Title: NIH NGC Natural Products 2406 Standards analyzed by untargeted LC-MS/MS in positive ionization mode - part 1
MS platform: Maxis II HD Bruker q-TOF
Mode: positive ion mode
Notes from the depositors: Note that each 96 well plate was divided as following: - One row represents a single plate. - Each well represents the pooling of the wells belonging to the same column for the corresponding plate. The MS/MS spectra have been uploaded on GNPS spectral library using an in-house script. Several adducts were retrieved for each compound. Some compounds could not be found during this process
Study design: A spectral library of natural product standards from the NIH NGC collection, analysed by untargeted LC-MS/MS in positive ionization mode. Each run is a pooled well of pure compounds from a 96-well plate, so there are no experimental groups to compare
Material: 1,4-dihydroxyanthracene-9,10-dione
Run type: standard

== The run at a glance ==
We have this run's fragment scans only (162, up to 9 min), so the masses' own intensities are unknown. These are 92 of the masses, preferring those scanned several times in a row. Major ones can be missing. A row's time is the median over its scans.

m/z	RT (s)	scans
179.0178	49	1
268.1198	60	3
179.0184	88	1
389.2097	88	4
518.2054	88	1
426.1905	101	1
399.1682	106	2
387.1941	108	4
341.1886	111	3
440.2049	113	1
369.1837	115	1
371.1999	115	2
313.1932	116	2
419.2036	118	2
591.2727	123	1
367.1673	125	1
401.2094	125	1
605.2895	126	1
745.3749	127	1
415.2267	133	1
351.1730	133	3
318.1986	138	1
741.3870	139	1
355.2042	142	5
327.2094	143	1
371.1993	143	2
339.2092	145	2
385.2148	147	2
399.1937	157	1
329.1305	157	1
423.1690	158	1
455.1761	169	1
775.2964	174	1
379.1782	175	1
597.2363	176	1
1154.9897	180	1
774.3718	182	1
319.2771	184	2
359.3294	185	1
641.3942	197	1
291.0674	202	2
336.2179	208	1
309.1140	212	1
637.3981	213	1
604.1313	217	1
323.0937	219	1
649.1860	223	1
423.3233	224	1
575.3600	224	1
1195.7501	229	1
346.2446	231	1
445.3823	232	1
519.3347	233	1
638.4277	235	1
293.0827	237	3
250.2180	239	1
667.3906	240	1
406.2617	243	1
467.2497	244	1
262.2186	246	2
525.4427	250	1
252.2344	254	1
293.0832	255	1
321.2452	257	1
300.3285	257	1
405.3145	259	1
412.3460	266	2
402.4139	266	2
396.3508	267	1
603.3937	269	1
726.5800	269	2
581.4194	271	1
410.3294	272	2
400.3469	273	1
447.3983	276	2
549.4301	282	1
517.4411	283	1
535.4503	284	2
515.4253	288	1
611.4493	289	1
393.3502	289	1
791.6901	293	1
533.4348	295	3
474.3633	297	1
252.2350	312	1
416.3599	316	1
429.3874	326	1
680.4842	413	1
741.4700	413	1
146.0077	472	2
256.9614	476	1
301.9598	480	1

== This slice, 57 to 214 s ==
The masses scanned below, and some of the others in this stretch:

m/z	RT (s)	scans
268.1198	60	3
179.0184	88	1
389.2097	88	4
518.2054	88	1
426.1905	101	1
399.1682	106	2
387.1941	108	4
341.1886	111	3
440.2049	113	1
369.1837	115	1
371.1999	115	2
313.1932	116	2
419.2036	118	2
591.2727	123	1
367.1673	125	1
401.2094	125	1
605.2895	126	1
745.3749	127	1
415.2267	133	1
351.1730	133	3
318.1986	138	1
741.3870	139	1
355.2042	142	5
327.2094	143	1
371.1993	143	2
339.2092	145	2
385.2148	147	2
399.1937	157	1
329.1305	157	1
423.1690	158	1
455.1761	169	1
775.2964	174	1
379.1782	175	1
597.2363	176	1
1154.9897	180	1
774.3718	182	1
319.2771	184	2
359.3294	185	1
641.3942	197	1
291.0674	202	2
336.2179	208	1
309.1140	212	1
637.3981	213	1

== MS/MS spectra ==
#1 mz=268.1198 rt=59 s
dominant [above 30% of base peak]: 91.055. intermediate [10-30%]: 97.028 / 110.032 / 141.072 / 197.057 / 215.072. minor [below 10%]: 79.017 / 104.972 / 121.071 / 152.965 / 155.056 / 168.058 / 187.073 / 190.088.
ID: Best ion formula, uncertain: C13H18NO5+.
Annotated peaks: 79.017 C5H3O+; 91.055 C7H7+; 97.028 C5H5O2+; 190.088 C11H12NO2+ loss of C2H6O3; 197.057 C13H9O2+; 215.072 C13H11O3+ loss of 2 H2O + NH3

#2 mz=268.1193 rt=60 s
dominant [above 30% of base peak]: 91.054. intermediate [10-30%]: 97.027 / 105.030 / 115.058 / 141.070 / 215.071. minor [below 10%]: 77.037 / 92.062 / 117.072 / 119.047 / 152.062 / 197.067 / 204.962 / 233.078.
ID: Tentatively Goniotriol, O=C1C=CC(O)C(C(O)C(O)c2ccccc2)O1 or a related isomer (C13H14O5, [M+NH4]+).
Possible structures for C13H14O5 [M+NH4]+ (probability): 0.43 Goniotriol, O=C1C=CC(O)C(C(O)C(O)c2ccccc2)O1; 0.15 O=C1C=CC(O)C(O)C(C(O)c2ccccc2)O1; 0.07 O=C1C=CC(C(O)C(O)C(O)c2ccccc2)O1; 0.05 8,9-dihydroxy-7-phenyl-2,6-dioxabicyclo[3.3.1]nonan-3-one, O=C1CC2OC(c3ccccc3)C(O)C(O1)C2O; 0.30 other
Annotated peaks: 77.037 C6H5+; 91.054 C7H7+; 97.027 C5H5O2+; 141.070 C11H9+; 215.071 C13H11O3+ loss of 2 H2O + NH3

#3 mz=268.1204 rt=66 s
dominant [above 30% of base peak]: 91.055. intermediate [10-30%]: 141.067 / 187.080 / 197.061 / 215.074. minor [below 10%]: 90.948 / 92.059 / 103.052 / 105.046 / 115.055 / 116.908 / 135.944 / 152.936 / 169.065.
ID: Best ion formula, uncertain: C13H18NO5+.
Annotated peaks: 91.055 C7H7+; 169.065 C12H9O+; 197.061 C13H9O2+

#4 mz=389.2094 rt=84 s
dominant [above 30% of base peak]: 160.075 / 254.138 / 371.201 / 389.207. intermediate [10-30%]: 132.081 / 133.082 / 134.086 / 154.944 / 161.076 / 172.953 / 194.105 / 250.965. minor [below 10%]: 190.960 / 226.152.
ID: Best ion formula, uncertain: C21H29N2O5+.
Annotated peaks: 132.081 C9H10N+; 160.075 C10H10NO+; 254.138 C13H20NO4+; 371.201 C21H27N2O4+ loss of H2O; 389.207 C21H29N2O5+ (precursor)

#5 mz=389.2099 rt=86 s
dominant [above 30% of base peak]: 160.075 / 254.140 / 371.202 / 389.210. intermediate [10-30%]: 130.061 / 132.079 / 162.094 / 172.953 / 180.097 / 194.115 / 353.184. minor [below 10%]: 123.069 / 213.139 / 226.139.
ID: Likely formula C21H28N2O5 ([M+H]+, ion C21H29N2O5+). A better scan would help confirm this.
Possible structures for C21H28N2O5 [M+H]+ (probability): 0.09 COC(=O)C1C(O)CCC2CN3CC(O)C4(Nc5ccccc5C4O)C3CC21 (in silico); 0.03 CCC1CN(CCC(=O)c2ccccc2N)C(=O)CC1C(=COC)C(=O)OC; 0.88 other
Annotated peaks: 160.075 C10H10NO+; 213.139 C14H17N2+; 254.140 C13H20NO4+; 353.184 C21H25N2O3+ loss of 2 H2O; 389.210 C21H29N2O5+ (precursor)

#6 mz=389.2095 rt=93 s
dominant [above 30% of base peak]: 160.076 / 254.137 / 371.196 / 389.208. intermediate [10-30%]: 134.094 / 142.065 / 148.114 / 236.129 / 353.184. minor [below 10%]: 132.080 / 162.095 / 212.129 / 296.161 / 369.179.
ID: Likely formula C21H28N2O5 ([M+H]+, ion C21H29N2O5+). A better scan would help confirm this.
Possible structures for C21H28N2O5 [M+H]+ (probability): 0.11 COC(=O)C1C(O)CCC2CN3CC(O)C4(Nc5ccccc5C4O)C3CC21 (in silico); 0.04 CCC1CN(CCC(=O)c2ccccc2N)C(=O)CC1C(=COC)C(=O)OC; 0.85 other
Annotated peaks: 132.080 C9H10N+; 142.065 C10H8N+; 160.076 C10H10NO+; 212.129 C11H18NO3+; 236.129 C13H18NO3+; 254.137 C13H20NO4+; 353.184 C21H25N2O3+ loss of 2 H2O; 371.196 C21H27N2O4+ loss of H2O; 389.208 C21H29N2O5+ (precursor)

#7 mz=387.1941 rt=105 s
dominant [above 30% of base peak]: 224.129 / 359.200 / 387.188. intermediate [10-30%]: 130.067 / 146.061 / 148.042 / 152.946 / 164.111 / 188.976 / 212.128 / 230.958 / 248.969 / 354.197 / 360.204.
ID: Likely formula C21H26N2O5 ([M+H]+, ion C21H27N2O5+). A better scan would help confirm this.
Annotated peaks: 130.067 C9H8N+; 146.061 C9H8NO+; 212.128 C11H18NO3+; 224.129 C12H18NO3+; 359.200 C20H27N2O4+ loss of CO; 387.188 C21H27N2O5+ (precursor)

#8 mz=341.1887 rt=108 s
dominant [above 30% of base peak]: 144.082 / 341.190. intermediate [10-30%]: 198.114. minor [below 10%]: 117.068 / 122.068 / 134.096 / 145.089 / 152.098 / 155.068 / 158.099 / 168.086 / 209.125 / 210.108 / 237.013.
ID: Tentatively Yohimbic Acid, O=C(O)C1C(O)CCC2CN3CCc4c([nH]c5ccccc45)C3CC21 (C20H24N2O3, [M+H]+).
Possible structures for C20H24N2O3 [M+H]+ (probability): 0.50 Yohimbic Acid, O=C(O)C1C(O)CCC2CN3CCc4c([nH]c5ccccc45)C3CC21; 0.07 O=C(O)C1CCCC2CN3CCc4c([nH]c5ccccc45)C3C(O)C21; 0.04 CC1OCC(C(=O)O)C2CC3c4[nH]c5ccccc5c4CCN3CC12 (in silico); 0.39 other
Annotated peaks: 117.068 C4H9N2O2+; 144.082 C10H10N+; 198.114 C10H16NO3+; 341.190 C20H25N2O3+ (precursor)

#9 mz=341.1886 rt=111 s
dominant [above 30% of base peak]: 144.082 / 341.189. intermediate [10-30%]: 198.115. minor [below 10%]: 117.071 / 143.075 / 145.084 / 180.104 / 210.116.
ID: Tentatively Yohimbic Acid, O=C(O)C1C(O)CCC2CN3CCc4c([nH]c5ccccc45)C3CC21 (C20H24N2O3, [M+H]+).
Possible structures for C20H24N2O3 [M+H]+ (probability): 0.52 Yohimbic Acid, O=C(O)C1C(O)CCC2CN3CCc4c([nH]c5ccccc45)C3CC21; 0.07 O=C(O)C1CCCC2CN3CCc4c([nH]c5ccccc45)C3C(O)C21; 0.04 CC1OCC(C(=O)O)C2CC3c4[nH]c5ccccc5c4CCN3CC12 (in silico); 0.37 other
Annotated peaks: 117.071 C9H9+; 144.082 C10H10N+; 341.189 C20H25N2O3+ (precursor)

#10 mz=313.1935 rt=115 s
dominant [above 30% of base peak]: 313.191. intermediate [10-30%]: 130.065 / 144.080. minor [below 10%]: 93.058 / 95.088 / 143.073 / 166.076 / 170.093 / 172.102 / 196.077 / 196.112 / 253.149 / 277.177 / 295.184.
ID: Best ion formula, uncertain: C19H25N2O2+.
Annotated peaks: 130.065 C9H8N+; 144.080 C10H10N+; 196.077 C13H10NO+; 196.112 C14H14N+; 295.184 C19H23N2O+ loss of H2O; 313.191 C19H25N2O2+ (precursor)

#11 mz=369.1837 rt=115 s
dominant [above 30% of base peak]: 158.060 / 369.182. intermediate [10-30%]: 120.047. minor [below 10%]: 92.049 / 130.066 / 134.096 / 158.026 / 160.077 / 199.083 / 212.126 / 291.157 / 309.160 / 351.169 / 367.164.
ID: Likely formula C21H24N2O4 ([M+H]+, ion C21H25N2O4+).
Possible structures for C21H24N2O4 [M+H]+ (probability): 0.20 COC(=O)C1C(O)CCC2CN3Cc4c([nH]c5ccccc5c4=O)C3CC21; 0.80 other
Annotated peaks: 92.049 C6H6N+; 130.066 C9H8N+; 134.096 C9H12N+; 158.060 C10H8NO+; 160.077 C10H10NO+; 212.126 C11H18NO3+; 291.157 C17H23O4+ loss of C4H2N2; 309.160 C19H21N2O2+ loss of C2H4O2; 351.169 C21H23N2O3+ loss of H2O; 369.182 C21H25N2O4+ (precursor)

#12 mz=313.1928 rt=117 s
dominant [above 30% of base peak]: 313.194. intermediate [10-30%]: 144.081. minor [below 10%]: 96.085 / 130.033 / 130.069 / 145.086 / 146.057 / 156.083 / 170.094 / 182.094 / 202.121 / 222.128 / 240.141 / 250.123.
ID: Best ion formula, uncertain: C19H25N2O2+.

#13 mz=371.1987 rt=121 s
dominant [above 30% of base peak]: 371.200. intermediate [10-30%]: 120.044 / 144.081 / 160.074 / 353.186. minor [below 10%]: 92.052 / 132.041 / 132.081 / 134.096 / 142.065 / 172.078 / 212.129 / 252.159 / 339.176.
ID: Likely formula C21H26N2O4 ([M+H]+, ion C21H27N2O4+). A better scan would help confirm this.
Possible structures for C21H26N2O4 [M+H]+ (probability): 0.20 Yohimbine beta-N-oxide, COC(=O)C1C(O)CCC2C[N+]3([O-])CCc4c([nH]c5ccccc45)C3CC21; 0.80 other
Annotated peaks: 120.044 C7H6NO+; 132.081 C9H10N+; 134.096 C9H12N+; 142.065 C10H8N+; 144.081 C10H10N+; 212.129 C11H18NO3+; 252.159 C14H22NO3+; 353.186 C21H25N2O3+ loss of H2O; 371.200 C21H27N2O4+ (precursor)

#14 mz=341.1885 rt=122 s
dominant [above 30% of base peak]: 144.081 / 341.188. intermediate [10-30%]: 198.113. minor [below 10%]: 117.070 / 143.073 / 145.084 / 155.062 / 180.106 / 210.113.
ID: Tentatively Yohimbic Acid, O=C(O)C1C(O)CCC2CN3CCc4c([nH]c5ccccc45)C3CC21 (C20H24N2O3, [M+H]+).
Possible structures for C20H24N2O3 [M+H]+ (probability): 0.51 Yohimbic Acid, O=C(O)C1C(O)CCC2CN3CCc4c([nH]c5ccccc45)C3CC21; 0.07 O=C(O)C1CCCC2CN3CCc4c([nH]c5ccccc45)C3C(O)C21; 0.04 CC1OCC(C(=O)O)C2CC3c4[nH]c5ccccc5c4CCN3CC12 (in silico); 0.38 other
Annotated peaks: 117.070 C9H9+; 144.081 C10H10N+; 198.113 C10H16NO3+; 341.188 C20H25N2O3+ (precursor)

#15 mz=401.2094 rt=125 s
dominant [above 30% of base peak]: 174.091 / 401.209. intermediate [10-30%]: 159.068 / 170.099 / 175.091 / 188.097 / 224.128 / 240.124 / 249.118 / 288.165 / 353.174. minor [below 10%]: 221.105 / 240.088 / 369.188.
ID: Tentatively Reserpic acid, COc1ccc2c3c([nH]c2c1)C1CC2C(CC(O)C(OC)C2C(=O)O)CN1CC3 or a related isomer (C22H28N2O5, [M+H]+).
Possible structures for C22H28N2O5 [M+H]+ (probability): 0.37 Reserpic acid, COc1ccc2c3c([nH]c2c1)C1CC2C(CC(O)C(OC)C2C(=O)O)CN1CC3; 0.63 other
Annotated peaks: 174.091 C11H12NO+; 224.128 C12H18NO3+; 240.088 C11H14NO5+; 240.124 C12H18NO4+; 401.209 C22H29N2O5+ (precursor)

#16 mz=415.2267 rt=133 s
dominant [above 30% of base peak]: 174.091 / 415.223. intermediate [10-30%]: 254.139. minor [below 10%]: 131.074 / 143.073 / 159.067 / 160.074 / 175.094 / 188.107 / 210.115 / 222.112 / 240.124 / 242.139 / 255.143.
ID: Likely Methyle reserpate, COC(=O)C1C2CC3c4[nH]c5cc(OC)ccc5c4CCN3CC2CC(O)C1OC (C23H30N2O5, [M+H]+).
Possible structures for C23H30N2O5 [M+H]+ (probability): 0.73 Methyle reserpate, COC(=O)C1C2CC3c4[nH]c5cc(OC)ccc5c4CCN3CC2CC(O)C1OC; 0.27 other
Annotated peaks: 159.067 C7H11O4+; 160.074 C10H10NO+; 174.091 C11H12NO+; 188.107 C12H14NO+; 222.112 C12H16NO3+; 240.124 C12H18NO4+; 242.139 C12H20NO4+; 254.139 C13H20NO4+; 415.223 C23H31N2O5+ (precursor)

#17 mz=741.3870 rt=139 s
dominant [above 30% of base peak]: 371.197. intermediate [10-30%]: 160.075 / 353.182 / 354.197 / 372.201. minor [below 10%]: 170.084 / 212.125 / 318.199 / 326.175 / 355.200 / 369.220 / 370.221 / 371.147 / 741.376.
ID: Likely formula C21H26N2O4 ([2M+H]+, ion C42H53N4O8+). This ion alone may not settle the call.
Annotated peaks: 160.075 C10H10NO+; 212.125 C6H18N3O5+; 354.197 C24H24N3+

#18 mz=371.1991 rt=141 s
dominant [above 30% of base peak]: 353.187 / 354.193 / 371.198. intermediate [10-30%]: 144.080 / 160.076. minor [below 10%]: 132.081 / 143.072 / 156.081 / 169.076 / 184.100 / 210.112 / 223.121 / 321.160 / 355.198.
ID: Appears at about the same time as scan 17, and the two masses fit one molecule, C21H26N2O4, as [2M+H]+ there and [M+H]+ here. So this ion is probably C21H27N2O4+.
Possible structures for C21H26N2O4 [M+H]+ (probability): 0.27 COC(=O)C1C(O)CCC2CN3CCC4(O)C(=Nc5ccccc54)C3CC21; 0.09 COC(=O)C1C(O)CCC2CN3CCc4c(n(O)c5ccccc45)C3CC21; 0.04 Yohimbine beta-N-oxide, COC(=O)C1C(O)CCC2C[N+]3([O-])CCc4c([nH]c5ccccc45)C3CC21; 0.60 other
Annotated peaks: 132.081 C9H10N+; 143.072 C7H11O3+; 144.080 C10H10N+; 156.081 C11H10N+; 160.076 C10H10NO+; 169.076 C11H9N2+; 210.112 C11H16NO3+; 223.121 C15H15N2+; 321.160 C20H21N2O2+; 353.187 C21H25N2O3+ loss of H2O; 371.198 C21H27N2O4+ (precursor)

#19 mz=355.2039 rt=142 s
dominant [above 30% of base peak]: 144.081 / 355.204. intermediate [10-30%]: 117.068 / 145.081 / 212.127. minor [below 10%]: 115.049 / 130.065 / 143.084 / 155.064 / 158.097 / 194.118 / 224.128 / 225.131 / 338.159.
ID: Composition C21H27N2O3+; not identified further.
Annotated peaks: 115.049 C4H7N2O2+; 117.068 C9H9+; 143.084 C11H11+; 144.081 C10H10N+; 194.118 C11H16NO2+; 212.127 C11H18NO3+; 224.128 C12H18NO3+; 355.204 C21H27N2O3+ (precursor)

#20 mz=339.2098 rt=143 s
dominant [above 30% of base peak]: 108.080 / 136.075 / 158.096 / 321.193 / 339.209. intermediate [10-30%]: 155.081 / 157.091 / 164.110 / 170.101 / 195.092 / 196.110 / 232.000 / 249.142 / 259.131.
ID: Composition C21H27N2O2+; not identified further. A better scan would help confirm this.

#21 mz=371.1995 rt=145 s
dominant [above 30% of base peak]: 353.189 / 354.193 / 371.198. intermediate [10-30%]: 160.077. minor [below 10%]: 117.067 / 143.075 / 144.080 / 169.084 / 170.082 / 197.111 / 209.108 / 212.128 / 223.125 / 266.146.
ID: Appears at about the same time as scan 17, and together they fit one molecule, C21H26N2O4, as [2M+H]+ there and [M+H]+ here. That would make the ion C21H27N2O4+.
Annotated peaks: 117.067 C4H9N2O2+; 144.080 C10H10N+; 160.077 C10H10NO+; 170.082 C8H12NO3+; 209.108 C14H13N2+; 212.128 C11H18NO3+; 223.125 C15H15N2+; 353.189 C21H25N2O3+ loss of H2O; 371.198 C21H27N2O4+ (precursor)

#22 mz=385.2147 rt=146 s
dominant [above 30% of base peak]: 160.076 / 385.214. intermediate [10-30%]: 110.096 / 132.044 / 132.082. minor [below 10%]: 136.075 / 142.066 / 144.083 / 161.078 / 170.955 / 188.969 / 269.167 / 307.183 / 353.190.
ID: Composition C22H29N2O4+; not identified further.
Annotated peaks: 110.096 C7H12N+; 132.044 C8H6NO+; 132.082 C9H10N+; 136.075 C8H10NO+; 142.066 C10H8N+; 160.076 C10H10NO+; 269.167 C17H21N2O+; 307.183 C20H23N2O+ loss of C2H6O3; 353.190 C21H25N2O3+ loss of CH4O; 385.214 C22H29N2O4+ (precursor)

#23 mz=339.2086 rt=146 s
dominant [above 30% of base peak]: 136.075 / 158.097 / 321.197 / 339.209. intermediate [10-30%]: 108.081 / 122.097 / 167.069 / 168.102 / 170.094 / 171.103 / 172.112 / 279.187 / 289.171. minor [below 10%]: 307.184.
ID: Likely formula C21H26N2O2 ([M+H]+, ion C21H27N2O2+).
Possible structures for C21H26N2O2 [M+H]+ (probability): 0.08 CC=C1CN2C3CC1C(C(O)OC)C2Cc1c3n(C)c2ccccc12 (in silico); 0.04 Cn1c2c(c3ccccc31)CCC1C(CO)C3CC2N1CC3=CCO; 0.88 other
Annotated peaks: 108.081 C7H10N+; 122.097 C8H12N+; 136.075 C8H10NO+; 158.097 C11H12N+; 168.102 C9H14NO2+; 172.112 C12H14N+; 279.187 C19H23N2+ loss of C2H4O2; 289.171 C20H21N2+; 307.184 C20H23N2O+ loss of CH4O; 321.197 C21H25N2O+ loss of H2O; 339.209 C21H27N2O2+ (precursor)

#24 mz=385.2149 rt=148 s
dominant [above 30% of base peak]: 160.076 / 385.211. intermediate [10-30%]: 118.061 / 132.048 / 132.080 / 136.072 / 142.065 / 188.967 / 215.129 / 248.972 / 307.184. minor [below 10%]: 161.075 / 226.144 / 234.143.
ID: Best ion formula, uncertain: C22H29N2O4+.
Annotated peaks: 132.080 C9H10N+; 142.065 C10H8N+; 160.076 C10H10NO+; 215.129 C11H19O4+; 226.144 C12H20NO3+; 307.184 C20H23N2O+ loss of C2H6O3; 385.211 C22H29N2O4+ (precursor)

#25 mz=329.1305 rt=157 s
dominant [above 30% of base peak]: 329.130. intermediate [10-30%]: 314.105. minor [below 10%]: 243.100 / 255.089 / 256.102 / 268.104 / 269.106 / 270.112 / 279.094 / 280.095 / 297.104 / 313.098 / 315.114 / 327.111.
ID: Reads as metal adduct ion.

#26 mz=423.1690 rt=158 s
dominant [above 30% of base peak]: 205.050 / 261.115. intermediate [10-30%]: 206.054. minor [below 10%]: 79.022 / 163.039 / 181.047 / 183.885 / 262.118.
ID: Best ion formula, uncertain: C21H27O9+.
Annotated peaks: 205.050 C11H9O4+; 261.115 C15H17O4+

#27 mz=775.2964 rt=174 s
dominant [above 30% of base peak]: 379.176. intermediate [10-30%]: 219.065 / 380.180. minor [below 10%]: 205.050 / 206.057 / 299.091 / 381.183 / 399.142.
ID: Best ion formula, uncertain: C40H48NaO14+. A better scan would help confirm this.

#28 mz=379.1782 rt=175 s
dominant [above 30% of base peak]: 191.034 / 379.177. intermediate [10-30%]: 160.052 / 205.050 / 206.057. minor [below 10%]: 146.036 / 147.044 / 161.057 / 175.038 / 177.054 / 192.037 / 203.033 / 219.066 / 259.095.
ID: [M+H]+ of C20H26O7; probably COc1cc2oc(=O)ccc2cc1C(O)C(OC(=O)CC(C)C)C(C)(C)O or a near isomer. Likely class: Coumarins and derivatives.
Possible structures for C20H26O7 [M+H]+ (probability): 0.12 COc1cc2oc(=O)ccc2cc1C(O)C(OC(=O)CC(C)C)C(C)(C)O; 0.07 CCC(C)C(=O)OC(C(O)c1cc2ccc(=O)oc2cc1OC)C(C)(C)O; 0.81 other
Annotated peaks: 177.054 C10H9O3+; 191.034 C10H7O4+; 205.050 C11H9O4+; 219.066 C12H11O4+; 379.177 C20H27O7+ (precursor)

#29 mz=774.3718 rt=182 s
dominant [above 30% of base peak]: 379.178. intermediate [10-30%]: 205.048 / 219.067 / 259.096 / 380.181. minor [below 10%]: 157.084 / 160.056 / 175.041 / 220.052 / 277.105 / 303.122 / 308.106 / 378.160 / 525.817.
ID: Best ion formula, uncertain: C40H56NO14+.
Annotated peaks: 205.048 C11H9O4+; 259.096 C15H15O4+; 303.122 C17H19O5+; 308.106 C22H14NO+; 378.160 C12H28NO12+

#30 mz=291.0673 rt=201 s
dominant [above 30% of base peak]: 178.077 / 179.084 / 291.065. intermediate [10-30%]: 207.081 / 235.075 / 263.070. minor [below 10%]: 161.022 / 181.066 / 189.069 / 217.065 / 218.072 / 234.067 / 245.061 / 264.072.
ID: Likely formula C18H10O4 ([M+H]+, ion C18H11O4+).
Possible structures for C18H10O4 [M+H]+ (probability): 0.25 8-(2-oxochromen-8-yl)chromen-2-one, O=c1ccc2cccc(-c3cccc4ccc(=O)oc34)c2o1; 0.07 Lachnanthopyrone, O=C1C(O)=Cc2coc(=O)c3ccc(-c4ccccc4)c1c23; 0.05 7-oxo-3-phenylfuro[3,2-g]chromene-5-carbaldehyde, O=Cc1cc(=O)oc2cc3occ(-c4ccccc4)c3cc12; 0.63 other
Annotated peaks: 161.022 C9H5O3+; 189.069 C15H9+; 207.081 C15H11O+ loss of C3O3; 217.065 C16H9O+ loss of C2H2O3; 235.075 C16H11O2+ loss of C2O2; 245.061 C17H9O2+ loss of CH2O2; 263.070 C17H11O3+ loss of CO; 291.065 C18H11O4+ (precursor)

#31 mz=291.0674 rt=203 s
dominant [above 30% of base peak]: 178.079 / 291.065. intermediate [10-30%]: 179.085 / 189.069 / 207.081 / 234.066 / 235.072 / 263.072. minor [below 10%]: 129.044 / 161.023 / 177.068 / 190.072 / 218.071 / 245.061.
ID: Likely formula C18H10O4 ([M+H]+, ion C18H11O4+).

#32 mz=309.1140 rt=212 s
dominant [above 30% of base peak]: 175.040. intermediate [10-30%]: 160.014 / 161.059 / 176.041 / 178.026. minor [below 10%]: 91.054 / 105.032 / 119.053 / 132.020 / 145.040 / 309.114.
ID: Best ion formula, uncertain: C19H17O4+.
Possible structures for C19H16O4 [M+H]+ (probability): 0.19 O-Methylpongamol, COC(=CC(=O)c1ccc2occc2c1OC)c1ccccc1; 0.11 COc1ccc(C=CC(=O)c2ccc3occc3c2OC)cc1 (in silico); 0.70 other
Annotated peaks: 91.054 C7H7+; 161.059 C10H9O2+; 175.040 C10H7O3+; 309.114 C19H17O4+ (precursor)

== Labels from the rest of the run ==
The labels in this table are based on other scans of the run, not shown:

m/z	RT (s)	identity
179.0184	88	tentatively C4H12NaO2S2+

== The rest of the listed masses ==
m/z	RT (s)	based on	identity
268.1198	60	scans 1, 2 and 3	tentatively Goniotriol or an isomer, C13H14O5 [M+NH4]+
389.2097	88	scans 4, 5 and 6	probably C21H28N2O5 [M+H]+
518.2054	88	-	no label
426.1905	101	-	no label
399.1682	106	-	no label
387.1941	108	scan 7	probably C21H26N2O5 [M+H]+
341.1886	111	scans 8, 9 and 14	tentatively Yohimbic Acid, C20H24N2O3 [M+H]+
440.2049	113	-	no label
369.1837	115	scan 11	probably C21H24N2O4 [M+H]+
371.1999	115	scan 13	probably C21H26N2O4 [M+H]+
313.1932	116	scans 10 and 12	tentatively C19H25N2O2+
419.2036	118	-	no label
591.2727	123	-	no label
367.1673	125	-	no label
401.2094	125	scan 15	tentatively Reserpic acid or an isomer, C22H28N2O5 [M+H]+
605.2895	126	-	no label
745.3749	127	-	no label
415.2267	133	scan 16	likely Methyle reserpate, C23H30N2O5 [M+H]+
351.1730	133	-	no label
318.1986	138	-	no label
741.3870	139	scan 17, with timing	probably [2M+H]+ of the molecule that gives 371.1993 (C21H26N2O4)
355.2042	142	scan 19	C21H27N2O3+
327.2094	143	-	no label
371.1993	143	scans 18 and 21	probably C21H26N2O4 [M+H]+
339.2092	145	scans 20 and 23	probably C21H26N2O2 [M+H]+
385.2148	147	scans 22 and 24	C22H29N2O4+
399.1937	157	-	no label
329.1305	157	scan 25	probably a metal adduct ion
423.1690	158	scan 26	tentatively C21H27O9+
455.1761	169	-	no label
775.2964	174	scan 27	tentatively C40H48NaO14+
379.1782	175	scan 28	likely COc1cc2oc(=O)ccc2cc1C(O)C(OC(=O)CC(C)C)C(C)(C)O or an isomer, C20H26O7 [M+H]+
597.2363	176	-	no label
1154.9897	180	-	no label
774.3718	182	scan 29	tentatively C40H56NO14+
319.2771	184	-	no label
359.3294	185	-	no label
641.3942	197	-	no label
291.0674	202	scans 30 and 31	probably C18H10O4 [M+H]+
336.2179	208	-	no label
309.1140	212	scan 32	tentatively C19H17O4+
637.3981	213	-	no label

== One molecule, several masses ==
- At 143 s, 2 masses probably come from one molecule, C21H26N2O4: 371.1993 [M+H]+ and 741.3870 [2M+H]+.